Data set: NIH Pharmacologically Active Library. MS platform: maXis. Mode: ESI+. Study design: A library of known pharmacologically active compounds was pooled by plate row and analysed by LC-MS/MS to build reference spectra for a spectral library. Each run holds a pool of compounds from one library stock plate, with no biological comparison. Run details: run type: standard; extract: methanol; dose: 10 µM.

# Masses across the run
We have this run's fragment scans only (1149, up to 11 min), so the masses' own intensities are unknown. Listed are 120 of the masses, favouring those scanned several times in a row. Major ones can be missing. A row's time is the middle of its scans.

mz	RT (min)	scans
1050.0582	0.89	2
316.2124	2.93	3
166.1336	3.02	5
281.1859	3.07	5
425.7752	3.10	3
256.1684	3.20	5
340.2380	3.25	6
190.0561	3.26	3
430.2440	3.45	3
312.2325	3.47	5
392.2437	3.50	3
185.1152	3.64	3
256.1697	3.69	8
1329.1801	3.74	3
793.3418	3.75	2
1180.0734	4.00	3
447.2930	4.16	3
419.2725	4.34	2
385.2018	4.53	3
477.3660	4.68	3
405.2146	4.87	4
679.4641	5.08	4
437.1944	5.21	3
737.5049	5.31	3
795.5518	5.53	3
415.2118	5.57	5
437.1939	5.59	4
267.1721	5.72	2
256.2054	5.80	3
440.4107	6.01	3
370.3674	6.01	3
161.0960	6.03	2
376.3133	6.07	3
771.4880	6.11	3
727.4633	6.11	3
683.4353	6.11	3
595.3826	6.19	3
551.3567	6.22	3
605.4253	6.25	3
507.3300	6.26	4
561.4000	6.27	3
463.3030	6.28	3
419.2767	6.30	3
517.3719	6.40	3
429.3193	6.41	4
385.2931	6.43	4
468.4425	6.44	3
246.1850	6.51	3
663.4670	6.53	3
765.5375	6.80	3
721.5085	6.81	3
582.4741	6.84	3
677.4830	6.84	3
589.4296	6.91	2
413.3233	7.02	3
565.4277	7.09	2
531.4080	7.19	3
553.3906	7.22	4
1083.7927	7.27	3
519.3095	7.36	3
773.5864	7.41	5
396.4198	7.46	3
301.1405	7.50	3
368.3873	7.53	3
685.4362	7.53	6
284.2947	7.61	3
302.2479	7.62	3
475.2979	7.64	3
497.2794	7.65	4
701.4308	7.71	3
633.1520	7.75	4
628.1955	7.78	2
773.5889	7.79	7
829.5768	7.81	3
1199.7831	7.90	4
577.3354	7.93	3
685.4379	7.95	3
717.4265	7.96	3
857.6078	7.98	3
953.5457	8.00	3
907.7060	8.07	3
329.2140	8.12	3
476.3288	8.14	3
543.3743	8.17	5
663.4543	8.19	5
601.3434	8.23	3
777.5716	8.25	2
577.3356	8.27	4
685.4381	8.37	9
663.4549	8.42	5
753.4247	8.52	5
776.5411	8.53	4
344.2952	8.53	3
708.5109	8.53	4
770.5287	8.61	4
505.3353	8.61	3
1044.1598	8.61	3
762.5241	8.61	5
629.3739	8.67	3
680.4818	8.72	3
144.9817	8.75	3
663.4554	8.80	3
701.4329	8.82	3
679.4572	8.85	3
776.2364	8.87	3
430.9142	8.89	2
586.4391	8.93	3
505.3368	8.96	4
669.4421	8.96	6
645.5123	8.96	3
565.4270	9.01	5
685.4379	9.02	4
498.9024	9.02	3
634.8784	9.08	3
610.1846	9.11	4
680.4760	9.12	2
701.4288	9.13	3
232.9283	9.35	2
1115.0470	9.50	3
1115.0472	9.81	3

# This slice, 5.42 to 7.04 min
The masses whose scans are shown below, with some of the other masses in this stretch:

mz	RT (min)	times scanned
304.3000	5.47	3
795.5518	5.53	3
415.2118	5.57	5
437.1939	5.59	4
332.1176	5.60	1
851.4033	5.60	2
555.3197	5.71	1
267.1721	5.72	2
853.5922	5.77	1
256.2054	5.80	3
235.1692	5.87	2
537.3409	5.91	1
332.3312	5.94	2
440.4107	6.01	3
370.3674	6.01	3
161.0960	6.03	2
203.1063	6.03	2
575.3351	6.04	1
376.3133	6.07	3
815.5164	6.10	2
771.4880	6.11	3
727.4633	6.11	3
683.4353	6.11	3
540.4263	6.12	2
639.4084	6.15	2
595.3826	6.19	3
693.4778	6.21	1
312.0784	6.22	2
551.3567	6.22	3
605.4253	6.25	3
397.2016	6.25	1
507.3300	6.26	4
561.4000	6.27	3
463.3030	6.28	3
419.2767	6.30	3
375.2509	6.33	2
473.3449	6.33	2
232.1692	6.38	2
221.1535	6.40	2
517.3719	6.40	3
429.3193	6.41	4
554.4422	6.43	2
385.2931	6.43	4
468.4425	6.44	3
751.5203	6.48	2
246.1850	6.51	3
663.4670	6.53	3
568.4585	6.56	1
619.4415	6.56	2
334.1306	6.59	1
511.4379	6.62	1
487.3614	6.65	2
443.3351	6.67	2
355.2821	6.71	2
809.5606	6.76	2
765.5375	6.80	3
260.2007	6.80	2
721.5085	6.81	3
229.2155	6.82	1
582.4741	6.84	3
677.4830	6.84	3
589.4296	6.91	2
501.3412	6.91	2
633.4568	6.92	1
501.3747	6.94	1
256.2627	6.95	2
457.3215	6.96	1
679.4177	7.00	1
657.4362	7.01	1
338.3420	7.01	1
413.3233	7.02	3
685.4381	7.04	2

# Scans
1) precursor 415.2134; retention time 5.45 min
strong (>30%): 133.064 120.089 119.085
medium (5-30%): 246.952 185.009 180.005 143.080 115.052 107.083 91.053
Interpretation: Best ion formula, uncertain: C22H32NaO6+. A better scan would help confirm this.

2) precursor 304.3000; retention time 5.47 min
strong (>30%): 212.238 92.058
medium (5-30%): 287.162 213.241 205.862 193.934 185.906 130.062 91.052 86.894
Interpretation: Composition C21H38N+; not identified further. Some main peaks are unassigned, so the spectrum may be mixed.

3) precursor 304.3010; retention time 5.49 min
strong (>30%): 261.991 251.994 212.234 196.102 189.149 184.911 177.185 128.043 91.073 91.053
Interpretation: [M]+ of C21H38N; a weak lead is Benzododecinium, CCCCCCCCCCCC[N+](C)(C)Cc1ccccc1 or something close to it. Some main peaks are unassigned, so the spectrum may be mixed.

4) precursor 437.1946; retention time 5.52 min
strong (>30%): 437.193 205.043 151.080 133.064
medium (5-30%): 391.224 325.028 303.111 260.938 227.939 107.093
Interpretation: Best ion formula, uncertain: C24H30NaO6+. Another ion of the same compound would help confirm this. Some main peaks are unassigned, so the spectrum may be mixed.

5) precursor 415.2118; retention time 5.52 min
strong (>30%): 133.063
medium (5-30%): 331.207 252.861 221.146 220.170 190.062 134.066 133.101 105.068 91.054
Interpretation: Best ion formula, uncertain: C24H31O6+.
Candidates for C24H30O6 [M+H]+, with the chance of each:
- 15% CCc1ccc(C2OC3COC(c4ccc(CC)cc4)OC3C(C(O)CO)O2)cc1
- 85% other
Peak formulas, by exact mass:
- 133.101 C10H13+
- 133.063 C9H9O+
- 105.068 C8H9+
- 91.054 C7H7+

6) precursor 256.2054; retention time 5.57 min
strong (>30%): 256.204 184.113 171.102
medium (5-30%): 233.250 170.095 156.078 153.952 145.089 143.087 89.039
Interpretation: Best ion formula, uncertain: C18H26N+.

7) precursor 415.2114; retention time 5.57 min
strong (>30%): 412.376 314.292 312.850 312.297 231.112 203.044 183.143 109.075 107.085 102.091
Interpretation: Best ion formula, uncertain: C24H31O6+. A better scan would help confirm this. Some main peaks are unassigned, so the spectrum may be mixed.

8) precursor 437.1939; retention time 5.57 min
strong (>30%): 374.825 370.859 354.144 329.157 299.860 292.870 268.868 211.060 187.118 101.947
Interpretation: Best ion formula, uncertain: C24H30NaO6+. Another ion of the same compound would help confirm this. Some main peaks are unassigned, so the spectrum may be mixed.

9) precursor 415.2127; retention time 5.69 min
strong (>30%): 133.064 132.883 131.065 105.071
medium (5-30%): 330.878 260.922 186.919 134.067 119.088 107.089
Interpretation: Best ion formula, uncertain: C24H31O6+. A better scan would help confirm this. Some main peaks are unassigned, so the spectrum may be mixed.

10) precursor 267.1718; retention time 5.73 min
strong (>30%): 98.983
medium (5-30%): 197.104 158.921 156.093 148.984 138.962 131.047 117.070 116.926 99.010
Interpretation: Best ion formula, uncertain: C12H28O4P+. Some main peaks are unassigned, so the spectrum may be mixed.

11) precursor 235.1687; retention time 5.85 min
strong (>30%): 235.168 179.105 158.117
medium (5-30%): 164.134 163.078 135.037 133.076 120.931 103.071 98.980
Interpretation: Composition C15H23O2+; not identified further. A better scan would help confirm this. Some main peaks are unassigned, so the spectrum may be mixed.

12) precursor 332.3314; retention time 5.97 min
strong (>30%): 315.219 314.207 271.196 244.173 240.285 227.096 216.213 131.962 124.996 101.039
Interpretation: Best ion formula, uncertain: C23H42N+. A better scan would help confirm this. Some main peaks are unassigned, so the spectrum may be mixed.

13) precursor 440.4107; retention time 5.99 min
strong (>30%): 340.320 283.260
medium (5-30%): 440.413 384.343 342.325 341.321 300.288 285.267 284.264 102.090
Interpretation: Likely formula C27H53NO3 ([M+H]+, ion C27H54NO3+). Likely class: Fatty Acyls.
Candidates for C27H53NO3 [M+H]+, with the chance of each:
- 21% CCCCCCCCCCCCCCCC(=O)OCCN1C(C)(C)CC(O)CC1(C)C (in silico)
- 79% other
Peak formulas, by exact mass:
- 440.413 C27H54NO3+ precursor
- 384.343 C23H46NO3+ (C4H8 lost)
- 340.320 C21H42NO2+ (C6H12O lost)
- 300.288 C18H38NO2+ (C9H16O lost)
- 283.260 C18H35O2+ (C9H19NO lost)
- 102.090 C5H12NO+

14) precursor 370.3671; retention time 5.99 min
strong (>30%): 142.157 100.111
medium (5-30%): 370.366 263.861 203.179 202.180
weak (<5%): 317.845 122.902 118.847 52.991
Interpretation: Likely formula C23H47NO2 ([M+H]+, ion C23H48NO2+).
Candidates for C23H47NO2 [M+H]+, with the chance of each:
- 15% CCCCCCCCCCCCOC(=O)CCN(CCCC)CCCC (in silico)
- 85% other
Peak formulas, by exact mass:
- 370.366 C23H48NO2+ precursor
- 203.179 C15H23+
- 202.180 C11H24NO2+ (C12H24 lost)
- 142.157 C9H20N+
- 100.111 C6H14N+

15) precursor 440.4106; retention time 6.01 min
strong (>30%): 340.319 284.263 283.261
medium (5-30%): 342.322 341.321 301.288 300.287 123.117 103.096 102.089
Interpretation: Likely formula C27H53NO3 ([M+H]+, ion C27H54NO3+). Likely class: Fatty Acyls.
Candidates for C27H53NO3 [M+H]+, with the chance of each:
- 21% CCCCCCCCCCCCCCCC(=O)OCCN1C(C)(C)CC(O)CC1(C)C (in silico)
- 79% other
Peak formulas, by exact mass:
- 340.319 C21H42NO2+ (C6H12O lost)
- 300.287 C18H38NO2+ (C9H16O lost)
- 283.261 C18H35O2+ (C9H19NO lost)
- 123.117 C9H15+
- 102.089 C5H12NO+

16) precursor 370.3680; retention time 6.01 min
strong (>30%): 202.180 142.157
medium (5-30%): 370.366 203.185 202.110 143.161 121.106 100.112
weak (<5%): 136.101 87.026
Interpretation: Best ion formula, uncertain: C23H48NO2+. A better scan would help confirm this.
Peak formulas, by exact mass:
- 370.366 C23H48NO2+ precursor
- 202.180 C11H24NO2+ (C12H24 lost)
- 142.157 C9H20N+
- 100.112 C6H14N+

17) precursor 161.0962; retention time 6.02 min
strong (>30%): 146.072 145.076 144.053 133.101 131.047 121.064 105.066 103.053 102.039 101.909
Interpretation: Best ion formula, uncertain: C11H13O+. Some main peaks are unassigned, so the spectrum may be mixed.

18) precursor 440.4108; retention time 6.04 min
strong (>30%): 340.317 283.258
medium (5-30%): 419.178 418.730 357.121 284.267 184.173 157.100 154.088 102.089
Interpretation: Composition C27H54NO3+; not identified further. A better scan would help confirm this. Some main peaks are unassigned, so the spectrum may be mixed.

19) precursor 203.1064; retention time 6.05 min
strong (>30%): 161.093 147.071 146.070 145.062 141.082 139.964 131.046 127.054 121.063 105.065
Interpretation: Composition C13H15O2+; not identified further. A better scan would help confirm this. Some main peaks are unassigned, so the spectrum may be mixed.

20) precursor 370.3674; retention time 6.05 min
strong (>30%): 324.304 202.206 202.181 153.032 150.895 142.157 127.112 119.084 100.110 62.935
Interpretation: Best ion formula, uncertain: C23H48NO2+. A better scan would help confirm this.

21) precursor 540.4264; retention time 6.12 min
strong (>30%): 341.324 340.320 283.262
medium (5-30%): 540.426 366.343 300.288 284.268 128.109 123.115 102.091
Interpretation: Likely formula C31H57NO6 ([M+H]+, ion C31H58NO6+). Likely class: Fatty Acyls.
Candidates for C31H57NO6 [M+H]+, with the chance of each:
- 23% CCCCCCCCCCCCCCCC(=O)OCCN1C(C)(C)CC(OC(=O)CCC(=O)O)CC1(C)C (in silico)
- 77% other
Peak formulas, by exact mass:
- 540.426 C31H58NO6+ precursor
- 340.320 C21H42NO2+
- 300.288 C18H38NO2+
- 283.262 C18H35O2+
- 123.115 C9H15+
- 102.091 C5H12NO+

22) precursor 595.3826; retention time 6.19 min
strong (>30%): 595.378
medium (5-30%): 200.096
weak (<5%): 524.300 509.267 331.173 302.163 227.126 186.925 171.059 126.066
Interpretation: Best ion formula, uncertain: C33H55O9+. A better scan would help confirm this.

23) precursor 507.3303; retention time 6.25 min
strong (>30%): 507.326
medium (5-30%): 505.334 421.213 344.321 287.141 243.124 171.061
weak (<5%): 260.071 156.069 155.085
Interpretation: Best ion formula, uncertain: C29H47O7+. A better scan would help confirm this.

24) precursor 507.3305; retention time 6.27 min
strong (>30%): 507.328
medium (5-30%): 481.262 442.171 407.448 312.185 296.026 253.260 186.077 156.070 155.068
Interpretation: Best ion formula, uncertain: C29H47O7+. A better scan would help confirm this.

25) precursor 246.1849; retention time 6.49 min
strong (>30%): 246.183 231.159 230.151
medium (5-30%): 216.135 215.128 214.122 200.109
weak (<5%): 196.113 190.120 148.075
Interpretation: Best ion formula, uncertain: C16H24NO+. A better scan would help confirm this.
Peak formulas, by exact mass:
- 246.183 C16H24NO+ precursor
- 230.151 C15H20NO+ (CH4 lost)
- 148.075 C9H10NO+ (C7H14 lost)

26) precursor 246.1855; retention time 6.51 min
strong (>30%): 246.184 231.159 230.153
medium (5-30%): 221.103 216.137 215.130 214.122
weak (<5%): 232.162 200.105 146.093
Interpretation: Likely formula C16H23NO ([M+H]+, ion C16H24NO+).
Candidates for C16H23NO [M+H]+, with the chance of each:
- 33% 5,7-ditert-butyl-2-methyl-1,3-benzoxazole, Cc1nc2cc(C(C)(C)C)cc(C(C)(C)C)c2o1
- 4% 6,8-ditert-butyl-2H-pyrano[2,3-c]pyridine, CC(C)(C)c1cc2c(c(C(C)(C)C)n1)OCC=C2
- 63% other
Peak formulas, by exact mass:
- 246.184 C16H24NO+ precursor
- 230.153 C15H20NO+ (CH4 lost)
- 216.137 C14H18NO+ (C2H6 lost)

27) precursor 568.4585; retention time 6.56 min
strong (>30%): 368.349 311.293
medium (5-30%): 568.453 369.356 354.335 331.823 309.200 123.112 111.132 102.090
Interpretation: Best ion formula, uncertain: C33H62NO6+.
Peak formulas, by exact mass:
- 568.453 C33H62NO6+ precursor
- 368.349 C23H46NO2+
- 354.335 C22H44NO2+
- 311.293 C20H39O2+
- 102.090 C5H12NO+

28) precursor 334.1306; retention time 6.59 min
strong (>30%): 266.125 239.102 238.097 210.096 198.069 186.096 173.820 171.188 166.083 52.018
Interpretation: Best ion formula, uncertain: C12H25NNaO6S+. This spectrum alone may not be enough to confirm it.
Peak formulas, by exact mass:
- 186.096 C9H16NOS+
- 166.083 C7H13NNaO2+ (C5H12O4S lost)
- 52.018 C3H2N+

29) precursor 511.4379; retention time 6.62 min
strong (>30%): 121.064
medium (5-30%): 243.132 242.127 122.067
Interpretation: Composition C32H55N4O+; not identified further. Likely class: Phenol ethers.
Peak formulas, by exact mass:
- 242.127 C14H16N3O+
- 121.064 C8H9O+

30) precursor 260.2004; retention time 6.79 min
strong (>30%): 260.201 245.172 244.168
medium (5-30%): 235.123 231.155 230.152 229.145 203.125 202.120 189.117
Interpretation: Likely formula C17H25NO ([M+H]+, ion C17H26NO+).
Peak formulas, by exact mass:
- 260.201 C17H26NO+ precursor
- 244.168 C16H22NO+ (CH4 lost)
- 230.152 C15H20NO+ (C2H6 lost)
- 202.120 C13H16NO+ (C4H10 lost)

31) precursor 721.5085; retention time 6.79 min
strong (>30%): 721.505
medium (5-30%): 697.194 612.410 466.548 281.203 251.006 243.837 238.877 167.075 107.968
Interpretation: Best ion formula, uncertain: C44H70N2O4P+. Another ion of the same compound would help confirm this.

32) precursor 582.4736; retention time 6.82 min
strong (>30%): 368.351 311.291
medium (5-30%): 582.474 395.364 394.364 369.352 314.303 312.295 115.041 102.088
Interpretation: Best ion formula, uncertain: C34H64NO6+. A better scan would help confirm this.
Peak formulas, by exact mass:
- 582.474 C34H64NO6+ precursor
- 394.364 C25H48NO2+ (C9H16O4 lost)
- 368.351 C23H46NO2+
- 314.303 C19H40NO2+
- 311.291 C20H39O2+

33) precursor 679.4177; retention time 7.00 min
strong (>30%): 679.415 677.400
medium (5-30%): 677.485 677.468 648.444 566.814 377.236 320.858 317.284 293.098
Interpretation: Best ion formula, uncertain: C39H60NaO8+. Another ion of the same compound would help confirm this.

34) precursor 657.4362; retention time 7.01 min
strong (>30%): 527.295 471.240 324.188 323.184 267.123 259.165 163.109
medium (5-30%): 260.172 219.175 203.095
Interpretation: Best ion formula, uncertain: C39H61O8+. A better scan would help confirm this.

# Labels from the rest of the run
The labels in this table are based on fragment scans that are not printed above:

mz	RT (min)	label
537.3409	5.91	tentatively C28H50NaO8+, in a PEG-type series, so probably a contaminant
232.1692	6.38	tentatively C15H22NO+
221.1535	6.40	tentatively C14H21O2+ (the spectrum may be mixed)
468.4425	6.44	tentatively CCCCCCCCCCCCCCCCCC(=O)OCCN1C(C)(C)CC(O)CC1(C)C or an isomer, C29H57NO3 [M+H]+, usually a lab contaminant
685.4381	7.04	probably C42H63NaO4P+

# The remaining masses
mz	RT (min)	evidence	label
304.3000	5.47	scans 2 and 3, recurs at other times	tentatively Benzododecinium or an isomer, C21H38N [M]+ (the spectrum may be mixed), usually a lab contaminant (perhaps background, or a peak's tail)
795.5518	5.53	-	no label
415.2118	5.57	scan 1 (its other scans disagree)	tentatively C22H32NaO6+
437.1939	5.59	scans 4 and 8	tentatively C24H30NaO6+ (the spectrum may be mixed)
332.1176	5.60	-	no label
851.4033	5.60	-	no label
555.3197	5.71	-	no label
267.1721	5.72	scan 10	tentatively C12H28O4P+ (the spectrum may be mixed)
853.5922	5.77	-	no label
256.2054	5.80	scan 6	tentatively C18H26N+
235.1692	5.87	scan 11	probably C15H23O2+ (the spectrum may be mixed)
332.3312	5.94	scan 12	tentatively C23H42N+ (the spectrum may be mixed)
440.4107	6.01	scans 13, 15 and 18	probably C27H53NO3 [M+H]+
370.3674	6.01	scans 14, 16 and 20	probably C23H47NO2 [M+H]+
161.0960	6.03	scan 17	tentatively C11H13O+ (the spectrum may be mixed)
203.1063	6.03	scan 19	probably C13H15O2+ (the spectrum may be mixed)
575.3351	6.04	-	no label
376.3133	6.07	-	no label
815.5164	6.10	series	likely a PEG-type polymer or detergent, one of a series with steps of C2H4O
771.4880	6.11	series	likely a PEG-type polymer or detergent, one of a series with steps of C2H4O
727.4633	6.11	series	likely a PEG-type polymer or detergent, one of a series with steps of C2H4O
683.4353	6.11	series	likely a PEG-type polymer or detergent, one of a series with steps of C2H4O
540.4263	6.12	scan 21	probably C31H57NO6 [M+H]+
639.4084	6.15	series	likely a PEG-type polymer or detergent, one of a series with steps of C2H4O
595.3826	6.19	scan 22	tentatively C33H55O9+, in a PEG-type series, so probably a contaminant
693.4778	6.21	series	likely a PEG-type polymer or detergent, one of a series with steps of C2H4O
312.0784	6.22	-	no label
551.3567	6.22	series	likely a PEG-type polymer or detergent, one of a series with steps of C2H4O
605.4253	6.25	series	likely a PEG-type polymer or detergent, one of a series with steps of C2H4O
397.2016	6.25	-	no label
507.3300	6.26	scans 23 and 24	tentatively C29H47O7+, in a PEG-type series, so probably a contaminant
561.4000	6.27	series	likely a PEG-type polymer or detergent, one of a series with steps of C2H4O
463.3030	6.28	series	likely a PEG-type polymer or detergent, one of a series with steps of C2H4O
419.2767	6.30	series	likely a PEG-type polymer or detergent, one of a series with steps of C2H4O
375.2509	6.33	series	likely a PEG-type polymer or detergent, one of a series with steps of C2H4O
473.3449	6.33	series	likely a PEG-type polymer or detergent, one of a series with steps of C2H4O
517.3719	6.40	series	likely a PEG-type polymer or detergent, one of a series with steps of C2H4O
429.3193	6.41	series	likely a PEG-type polymer or detergent, one of a series with steps of C2H4O
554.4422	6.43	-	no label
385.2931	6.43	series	likely a PEG-type polymer or detergent, one of a series with steps of C2H4O
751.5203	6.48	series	likely a PEG-type polymer or detergent, one of a series with steps of C2H4O
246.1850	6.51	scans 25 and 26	probably C16H23NO [M+H]+
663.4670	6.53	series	likely a PEG-type polymer or detergent, one of a series with steps of C2H4O
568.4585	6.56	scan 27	tentatively C33H62NO6+
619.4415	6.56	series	likely a PEG-type polymer or detergent, one of a series with steps of C2H4O
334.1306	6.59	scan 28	tentatively C12H25NNaO6S+
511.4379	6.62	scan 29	C32H55N4O+
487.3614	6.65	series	likely a PEG-type polymer or detergent, one of a series with steps of C2H4O
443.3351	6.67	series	likely a PEG-type polymer or detergent, one of a series with steps of C2H4O
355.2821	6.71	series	likely a PEG-type polymer or detergent, one of a series with steps of C2H4O
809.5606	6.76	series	likely a PEG-type polymer or detergent, one of a series with steps of C2H4O
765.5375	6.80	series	likely a PEG-type polymer or detergent, one of a series with steps of C2H4O
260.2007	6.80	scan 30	probably C17H25NO [M+H]+
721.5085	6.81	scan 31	tentatively C44H70N2O4P+
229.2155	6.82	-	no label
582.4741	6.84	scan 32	tentatively C34H64NO6+
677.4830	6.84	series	likely a PEG-type polymer or detergent, one of a series with steps of C2H4O
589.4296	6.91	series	likely a PEG-type polymer or detergent, one of a series with steps of C2H4O
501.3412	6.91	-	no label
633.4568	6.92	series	likely a PEG-type polymer or detergent, one of a series with steps of C2H4O
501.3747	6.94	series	likely a PEG-type polymer or detergent, one of a series with steps of C2H4O
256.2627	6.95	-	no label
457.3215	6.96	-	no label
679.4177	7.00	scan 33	tentatively C39H60NaO8+
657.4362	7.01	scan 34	tentatively C39H61O8+
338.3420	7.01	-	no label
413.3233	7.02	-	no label